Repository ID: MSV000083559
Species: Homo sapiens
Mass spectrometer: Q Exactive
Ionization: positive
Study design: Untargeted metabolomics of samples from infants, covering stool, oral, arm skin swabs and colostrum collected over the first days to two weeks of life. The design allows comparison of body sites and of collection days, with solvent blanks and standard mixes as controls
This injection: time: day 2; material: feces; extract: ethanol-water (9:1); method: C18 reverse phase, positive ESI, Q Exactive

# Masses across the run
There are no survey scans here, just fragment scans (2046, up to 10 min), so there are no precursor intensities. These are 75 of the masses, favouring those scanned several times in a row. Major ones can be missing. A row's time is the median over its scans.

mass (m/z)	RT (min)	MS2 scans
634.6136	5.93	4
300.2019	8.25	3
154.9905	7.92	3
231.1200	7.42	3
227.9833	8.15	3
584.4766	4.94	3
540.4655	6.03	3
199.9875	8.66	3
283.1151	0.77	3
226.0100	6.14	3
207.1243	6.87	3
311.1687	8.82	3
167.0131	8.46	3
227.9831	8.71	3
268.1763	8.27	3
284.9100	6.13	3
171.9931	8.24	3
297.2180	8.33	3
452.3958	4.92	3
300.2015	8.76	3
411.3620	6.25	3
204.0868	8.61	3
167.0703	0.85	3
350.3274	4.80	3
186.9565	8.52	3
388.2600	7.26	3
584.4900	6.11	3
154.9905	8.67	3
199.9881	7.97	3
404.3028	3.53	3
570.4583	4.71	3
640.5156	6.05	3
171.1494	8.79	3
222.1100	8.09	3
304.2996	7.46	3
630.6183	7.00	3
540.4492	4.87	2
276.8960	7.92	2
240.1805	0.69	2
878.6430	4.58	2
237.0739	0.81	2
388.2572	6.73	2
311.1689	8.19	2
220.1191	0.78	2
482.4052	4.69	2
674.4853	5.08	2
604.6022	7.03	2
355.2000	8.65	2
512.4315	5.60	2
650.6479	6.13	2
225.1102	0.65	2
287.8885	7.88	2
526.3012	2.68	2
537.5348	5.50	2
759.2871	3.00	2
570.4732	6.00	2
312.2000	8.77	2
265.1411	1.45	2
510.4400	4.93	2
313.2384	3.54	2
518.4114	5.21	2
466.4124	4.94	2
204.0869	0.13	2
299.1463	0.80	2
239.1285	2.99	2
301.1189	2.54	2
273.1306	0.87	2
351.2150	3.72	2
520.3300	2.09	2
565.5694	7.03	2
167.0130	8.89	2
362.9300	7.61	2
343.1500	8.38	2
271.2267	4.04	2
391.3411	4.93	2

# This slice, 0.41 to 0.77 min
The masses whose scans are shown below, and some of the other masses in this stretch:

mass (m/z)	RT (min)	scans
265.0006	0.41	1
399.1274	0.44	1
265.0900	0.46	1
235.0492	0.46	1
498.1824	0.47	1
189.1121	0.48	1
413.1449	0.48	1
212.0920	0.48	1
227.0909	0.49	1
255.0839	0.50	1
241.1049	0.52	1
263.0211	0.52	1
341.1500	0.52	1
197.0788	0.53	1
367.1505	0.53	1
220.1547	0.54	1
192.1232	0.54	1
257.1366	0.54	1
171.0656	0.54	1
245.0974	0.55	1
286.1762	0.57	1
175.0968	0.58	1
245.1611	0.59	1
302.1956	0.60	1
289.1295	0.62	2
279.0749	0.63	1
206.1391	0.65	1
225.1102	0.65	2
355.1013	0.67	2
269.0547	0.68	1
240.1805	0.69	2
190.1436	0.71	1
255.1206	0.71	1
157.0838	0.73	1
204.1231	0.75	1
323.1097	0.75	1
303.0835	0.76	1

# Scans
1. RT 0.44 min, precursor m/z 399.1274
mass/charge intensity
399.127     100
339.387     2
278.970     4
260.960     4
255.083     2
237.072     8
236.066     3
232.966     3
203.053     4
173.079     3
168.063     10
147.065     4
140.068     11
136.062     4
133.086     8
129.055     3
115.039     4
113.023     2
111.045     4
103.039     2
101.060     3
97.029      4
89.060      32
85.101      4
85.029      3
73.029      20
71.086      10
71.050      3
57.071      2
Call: Tentative composition C16H24NaO10+. (p = 0.51).
Peak assignments: 399.127 precursor | 255.083 C10H16NaO6+ | 237.072 C10H14NaO5+ | 203.053 C6H12NaO6+ | 173.079 C6H14NaO4+ | 147.065 C6H11O4+ | 133.086 C6H13O3+ | 129.055 C6H9O3+ | 115.039 C5H7O3+ | 113.023 C5H5O3+ | 111.045 C6H7O2+ | 103.039 C4H7O3+ | 101.060 C5H9O2+ | 97.029 C5H5O2+ | 89.060 C4H9O2+ | 85.101 C6H13+ | 85.029 C4H5O2+ | 73.029 C3H5O2+ | 71.086 C5H11+ | 71.050 C4H7O+ | 57.071 C4H9+

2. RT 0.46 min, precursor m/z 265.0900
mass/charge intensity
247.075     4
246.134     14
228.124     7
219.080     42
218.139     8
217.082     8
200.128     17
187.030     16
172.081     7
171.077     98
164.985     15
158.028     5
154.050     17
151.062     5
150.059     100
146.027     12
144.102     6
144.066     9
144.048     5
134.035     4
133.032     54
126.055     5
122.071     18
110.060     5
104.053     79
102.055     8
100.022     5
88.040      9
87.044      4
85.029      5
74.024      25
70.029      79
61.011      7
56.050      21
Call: Low-mass fragments fit 144.066 C6H10NO3+, 102.055 C4H8NO2+, 88.040 C3H6NO2+, 74.024 C2H4NO2+, 70.029 C3H4NO+, 56.050 C3H6N+.

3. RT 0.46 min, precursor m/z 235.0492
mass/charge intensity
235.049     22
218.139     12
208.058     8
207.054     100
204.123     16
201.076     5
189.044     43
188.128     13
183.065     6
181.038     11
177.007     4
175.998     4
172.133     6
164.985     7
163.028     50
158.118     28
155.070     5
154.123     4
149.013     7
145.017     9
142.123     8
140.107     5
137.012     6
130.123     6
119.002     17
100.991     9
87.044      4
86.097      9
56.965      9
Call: Likely metal adduct ion. (p = 0.90)

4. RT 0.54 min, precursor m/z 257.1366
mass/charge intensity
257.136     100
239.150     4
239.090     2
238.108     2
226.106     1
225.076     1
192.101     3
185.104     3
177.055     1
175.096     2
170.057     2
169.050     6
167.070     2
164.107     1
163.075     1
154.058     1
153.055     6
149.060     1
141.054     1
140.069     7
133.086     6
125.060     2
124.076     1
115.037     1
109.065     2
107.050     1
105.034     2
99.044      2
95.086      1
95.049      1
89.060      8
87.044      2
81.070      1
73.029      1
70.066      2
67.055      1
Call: Low-mass fragments fit 95.086 C7H11+, 89.060 C4H9O2+, 87.044 C4H7O2+, 81.070 C6H9+, 73.029 C3H5O2+, 70.066 C4H8N+, 67.055 C5H7+. Possible markers: 89.060 (polyethylene glycol unit), 70.066 (proline immonium).

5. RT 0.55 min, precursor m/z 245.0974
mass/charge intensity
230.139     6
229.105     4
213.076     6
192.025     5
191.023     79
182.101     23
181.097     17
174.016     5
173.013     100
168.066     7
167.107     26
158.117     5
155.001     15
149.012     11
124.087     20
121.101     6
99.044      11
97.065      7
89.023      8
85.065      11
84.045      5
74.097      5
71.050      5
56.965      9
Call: Tentative composition C10H17N2O3S+. A better scan would help confirm this.

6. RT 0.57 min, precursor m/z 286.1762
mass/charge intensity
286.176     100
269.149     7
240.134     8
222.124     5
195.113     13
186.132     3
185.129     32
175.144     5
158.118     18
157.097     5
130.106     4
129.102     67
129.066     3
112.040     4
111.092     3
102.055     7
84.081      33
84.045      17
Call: Likely formula C13H23N3O4 ([M+H]+, ion C13H24N3O4+). (p = 0.90). Likely class: Carboxylic acids and derivatives. A better scan would help confirm this.
Structure candidates for C13H23N3O4 [M+H]+, most likely first: Ala-Val-Pro, CC(N)C(=O)NC(C(=O)N1CCCC1C(=O)O)C(C)C 42% | Val-Ala-Pro, CC(NC(=O)C(N)C(C)C)C(=O)N1CCCC1C(=O)O 3% | CC(C)CC(N)C(=O)NCC(=O)N1CCCC1C(=O)O 3% | something else 52%
Peak assignments: 286.176 precursor | 269.149 C13H21N2O4+ loss of NH3 | 240.134 C11H18N3O3+ loss of C2H6O | 222.124 C11H16N3O2+ | 195.113 C10H15N2O2+ loss of C3H9NO2 | 185.129 C9H17N2O2+ | 175.144 C8H19N2O2+ | 158.118 C8H16NO2+ | 157.097 C7H13N2O2+ | 129.102 C6H13N2O+ | 129.066 C5H9N2O2+ | 112.040 C5H6NO2+ | 111.092 C6H11N2+ | 102.055 C4H8NO2+ | 84.081 C5H10N+ | 84.045 C4H6NO+

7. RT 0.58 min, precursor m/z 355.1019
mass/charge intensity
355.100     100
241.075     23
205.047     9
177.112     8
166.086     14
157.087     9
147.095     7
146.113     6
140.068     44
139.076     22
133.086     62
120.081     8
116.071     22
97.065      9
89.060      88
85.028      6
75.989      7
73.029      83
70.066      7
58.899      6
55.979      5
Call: Tentative composition C14H20NaO9+. (p = 0.58).
Structure candidates for C14H20O9 [M+Na]+, most likely first: Koaburaside, COc1cc(OC2OC(CO)C(O)C(O)C2O)cc(OC)c1O 23% | Leonuriside A, COc1cc(O)cc(OC)c1OC1OC(CO)C(O)C(O)C1O 6% | something else 71%
Peak assignments: 355.100 precursor | 205.047 C9H10NaO4+ | 177.112 C8H17O4+ | 157.087 C8H13O3+ | 139.076 C8H11O2+ | 133.086 C6H13O3+ | 97.065 C6H9O+ | 89.060 C4H9O2+ | 85.028 C4H5O2+ | 73.029 C3H5O2+

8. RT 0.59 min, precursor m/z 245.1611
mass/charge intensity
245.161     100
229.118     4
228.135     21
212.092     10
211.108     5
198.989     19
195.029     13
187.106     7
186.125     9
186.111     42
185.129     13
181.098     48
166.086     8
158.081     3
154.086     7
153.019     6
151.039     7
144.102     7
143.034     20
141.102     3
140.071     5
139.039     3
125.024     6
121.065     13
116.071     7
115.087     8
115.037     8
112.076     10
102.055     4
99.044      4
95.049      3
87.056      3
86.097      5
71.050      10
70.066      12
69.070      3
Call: Likely formula C10H20N4O3 ([M+H]+, ion C10H21N4O3+). (p = 0.86). Likely class: Carboxylic acids and derivatives.
Structure candidates for C10H20N4O3 [M+H]+, most likely first: CCOC(=O)C(CCCN=C(N)N)NC(C)=O 15% | something else 85%
Peak assignments: 245.161 precursor | 228.135 C10H18N3O3+ loss of NH3 | 186.125 C8H16N3O2+ loss of C2H5NO | 185.129 C9H17N2O2+ loss of CH4N2O | 181.098 C9H13N2O2+ | 166.086 C9H12NO2+ | 158.081 C7H12NO3+ loss of C3H9N3 | 154.086 C8H12NO2+ loss of C2H9N3O | 144.102 C7H14NO2+ | 141.102 C7H13N2O+ | 140.071 C7H10NO2+ | 125.024 C6H5O3+ | 121.065 C8H9O+ | 116.071 C5H10NO2+ | 115.087 C5H11N2O+ | 112.076 C6H10NO+ | 102.055 C4H8NO2+ | 99.044 C5H7O2+ | 95.049 C6H7O+ | 87.056 C3H7N2O+ | 86.097 C5H12N+ | 71.050 C4H7O+ | 70.066 C4H8N+ | 69.070 C5H9+

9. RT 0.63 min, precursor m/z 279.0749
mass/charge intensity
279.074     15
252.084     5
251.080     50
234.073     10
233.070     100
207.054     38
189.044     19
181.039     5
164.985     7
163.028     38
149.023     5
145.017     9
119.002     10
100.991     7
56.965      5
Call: Likely metal adduct ion. (p = 0.60)

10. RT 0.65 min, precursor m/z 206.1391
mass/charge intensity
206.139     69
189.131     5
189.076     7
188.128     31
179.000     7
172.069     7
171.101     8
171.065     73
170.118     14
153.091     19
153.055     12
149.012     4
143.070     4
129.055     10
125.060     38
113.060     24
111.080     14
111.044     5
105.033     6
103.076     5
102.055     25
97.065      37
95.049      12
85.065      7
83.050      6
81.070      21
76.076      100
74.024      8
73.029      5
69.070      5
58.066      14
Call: Likely Dexpanthenol, CC(C)(CO)C(O)C(=O)NCCCO or a close isomer (C9H19NO4, [M+H]+). (p = 0.75).
Structure candidates for C9H19NO4 [M+H]+, most likely first: Dexpanthenol, CC(C)(CO)C(O)C(=O)NCCCO 48% | 2,4-dihydroxy-N-(3-hydroxypropyl)-2,3-dimethylbutanamide, CC(CO)C(C)(O)C(=O)NCCCO 4% | CC(C)(CO)C(O)C(=O)OCCCN (in silico) 3% | something else 45%
Peak assignments: 206.139 precursor | 188.128 C9H18NO3+ loss of H2O | 171.101 C9H15O3+ loss of H2O + NH3 | 170.118 C9H16NO2+ loss of 2 H2O | 153.091 C9H13O2+ loss of 2 H2O + NH3 | 143.070 C7H11O3+ | 129.055 C6H9O3+ | 125.060 C7H9O2+ | 113.060 C6H9O2+ | 111.080 C7H11O+ | 111.044 C6H7O2+ | 105.033 C7H5O+ | 103.076 C5H11O2+ | 102.055 C4H8NO2+ | 97.065 C6H9O+ | 95.049 C6H7O+ | 85.065 C5H9O+ | 83.050 C5H7O+ | 81.070 C6H9+ | 76.076 C3H10NO+ | 74.024 C2H4NO2+ | 73.029 C3H5O2+ | 69.070 C5H9+ | 58.066 C3H8N+

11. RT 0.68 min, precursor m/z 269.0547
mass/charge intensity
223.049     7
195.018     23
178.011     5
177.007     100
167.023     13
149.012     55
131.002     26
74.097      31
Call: Likely metal adduct ion. (p = 0.77)

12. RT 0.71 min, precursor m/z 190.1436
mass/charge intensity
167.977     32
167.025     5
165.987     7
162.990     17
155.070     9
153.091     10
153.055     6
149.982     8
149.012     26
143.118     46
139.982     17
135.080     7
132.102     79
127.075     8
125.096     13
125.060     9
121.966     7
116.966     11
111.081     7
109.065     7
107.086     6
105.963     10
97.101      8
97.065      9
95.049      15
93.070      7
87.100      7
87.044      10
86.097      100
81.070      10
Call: Tentative composition C9H20NO3+. (p = 0.86).
Peak assignments: 132.102 C6H14NO2+ loss of C3H6O | 127.075 C7H11O2+ | 125.096 C8H13O+ | 111.081 C7H11O+ | 109.065 C7H9O+ | 107.086 C8H11+ | 97.101 C7H13+ loss of C2H7NO3 | 97.065 C6H9O+ | 95.049 C6H7O+ | 93.070 C7H9+ | 87.044 C4H7O2+ | 86.097 C5H12N+ | 81.070 C6H9+

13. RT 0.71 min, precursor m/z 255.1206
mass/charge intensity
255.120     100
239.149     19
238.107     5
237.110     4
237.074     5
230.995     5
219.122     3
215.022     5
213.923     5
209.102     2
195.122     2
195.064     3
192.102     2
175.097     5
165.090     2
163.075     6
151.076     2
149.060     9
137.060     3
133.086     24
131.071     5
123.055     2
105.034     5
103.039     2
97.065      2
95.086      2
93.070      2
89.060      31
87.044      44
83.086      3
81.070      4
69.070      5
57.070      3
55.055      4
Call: Likely formula C11H20O5 ([M+Na]+, ion C11H20NaO5+). A better scan would help confirm this. (p = 0.77).
Peak assignments: 255.120 precursor | 237.110 C11H18NaO4+ loss of H2O | 219.122 C10H19O5+ loss of CHNa | 195.122 C8H19O5+ loss of C3HNa | 195.064 C8H12NaO4+ loss of C3H8O | 175.097 C8H15O4+ loss of C3H5NaO | 165.090 C8H14NaO2+ loss of C3H6O3 | 163.075 C10H11O2+ | 151.076 C9H11O2+ | 149.060 C9H9O2+ | 137.060 C8H9O2+ | 133.086 C6H13O3+ | 131.071 C6H11O3+ | 105.034 C7H5O+ | 103.039 C4H7O3+ | 97.065 C6H9O+ | 95.086 C7H11+ | 93.070 C7H9+ | 89.060 C4H9O2+ | 87.044 C4H7O2+ | 83.086 C6H11+ | 81.070 C6H9+ | 69.070 C5H9+ | 57.070 C4H9+ | 55.055 C4H7+

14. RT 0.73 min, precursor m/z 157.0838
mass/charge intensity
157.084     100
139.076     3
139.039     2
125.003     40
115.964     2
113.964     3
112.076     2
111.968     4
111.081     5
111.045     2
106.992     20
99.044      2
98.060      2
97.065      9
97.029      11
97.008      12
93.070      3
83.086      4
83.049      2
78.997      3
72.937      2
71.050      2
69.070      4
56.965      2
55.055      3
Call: Tentative composition C6H14NaO3+.

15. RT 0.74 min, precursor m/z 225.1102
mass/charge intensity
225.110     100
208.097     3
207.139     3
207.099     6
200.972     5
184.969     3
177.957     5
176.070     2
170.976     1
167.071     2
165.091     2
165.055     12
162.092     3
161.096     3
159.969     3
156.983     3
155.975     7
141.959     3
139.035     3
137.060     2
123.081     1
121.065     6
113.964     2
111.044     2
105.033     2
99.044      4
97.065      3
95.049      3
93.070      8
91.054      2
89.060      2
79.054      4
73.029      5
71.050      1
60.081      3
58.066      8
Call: Likely formula C10H18O4 ([M+Na]+, ion C10H18NaO4+).

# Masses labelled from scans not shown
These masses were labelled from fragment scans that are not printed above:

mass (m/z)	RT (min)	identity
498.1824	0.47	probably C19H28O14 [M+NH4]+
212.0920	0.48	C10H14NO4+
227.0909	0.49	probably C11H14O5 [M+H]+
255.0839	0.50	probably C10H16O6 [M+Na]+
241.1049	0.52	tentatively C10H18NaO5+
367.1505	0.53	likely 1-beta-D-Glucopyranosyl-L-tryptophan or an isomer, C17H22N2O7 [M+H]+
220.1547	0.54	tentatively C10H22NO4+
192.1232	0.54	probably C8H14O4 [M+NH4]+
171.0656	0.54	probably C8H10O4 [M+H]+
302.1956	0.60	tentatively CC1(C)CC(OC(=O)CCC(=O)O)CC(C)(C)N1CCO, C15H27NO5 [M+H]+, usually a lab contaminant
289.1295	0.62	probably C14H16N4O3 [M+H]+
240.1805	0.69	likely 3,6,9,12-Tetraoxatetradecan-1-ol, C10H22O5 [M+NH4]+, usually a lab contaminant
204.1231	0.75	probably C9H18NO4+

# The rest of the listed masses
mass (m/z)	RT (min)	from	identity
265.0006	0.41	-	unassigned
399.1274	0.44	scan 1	tentatively C16H24NaO10+
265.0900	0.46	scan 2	unassigned
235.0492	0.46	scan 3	probably a metal adduct ion
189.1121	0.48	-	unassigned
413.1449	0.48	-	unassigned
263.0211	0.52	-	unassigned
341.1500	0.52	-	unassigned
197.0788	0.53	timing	probably [M+Na]+ of the molecule that gives 192.1232 (C8H14O4)
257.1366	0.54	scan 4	unassigned
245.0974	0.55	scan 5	tentatively C10H17N2O3S+
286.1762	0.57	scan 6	probably C13H23N3O4 [M+H]+
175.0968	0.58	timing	probably [M+H]+ of the molecule that gives 192.1232 (C8H14O4)
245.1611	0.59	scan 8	probably C10H20N4O3 [M+H]+
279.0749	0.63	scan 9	probably a metal adduct ion
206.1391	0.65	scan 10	likely Dexpanthenol or an isomer, C9H19NO4 [M+H]+
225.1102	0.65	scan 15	probably C10H18O4 [M+Na]+
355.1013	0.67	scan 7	tentatively C14H20NaO9+
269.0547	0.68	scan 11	probably a metal adduct ion
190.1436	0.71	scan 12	tentatively C9H20NO3+
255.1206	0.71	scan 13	probably C11H20O5 [M+Na]+
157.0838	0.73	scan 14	tentatively C6H14NaO3+
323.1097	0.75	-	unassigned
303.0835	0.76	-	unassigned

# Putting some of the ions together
- At 0.54 min, 3 masses probably come from one molecule, C8H14O4: 192.1232 [M+NH4]+, 175.0968 [M+H]+ and 197.0788 [M+Na]+.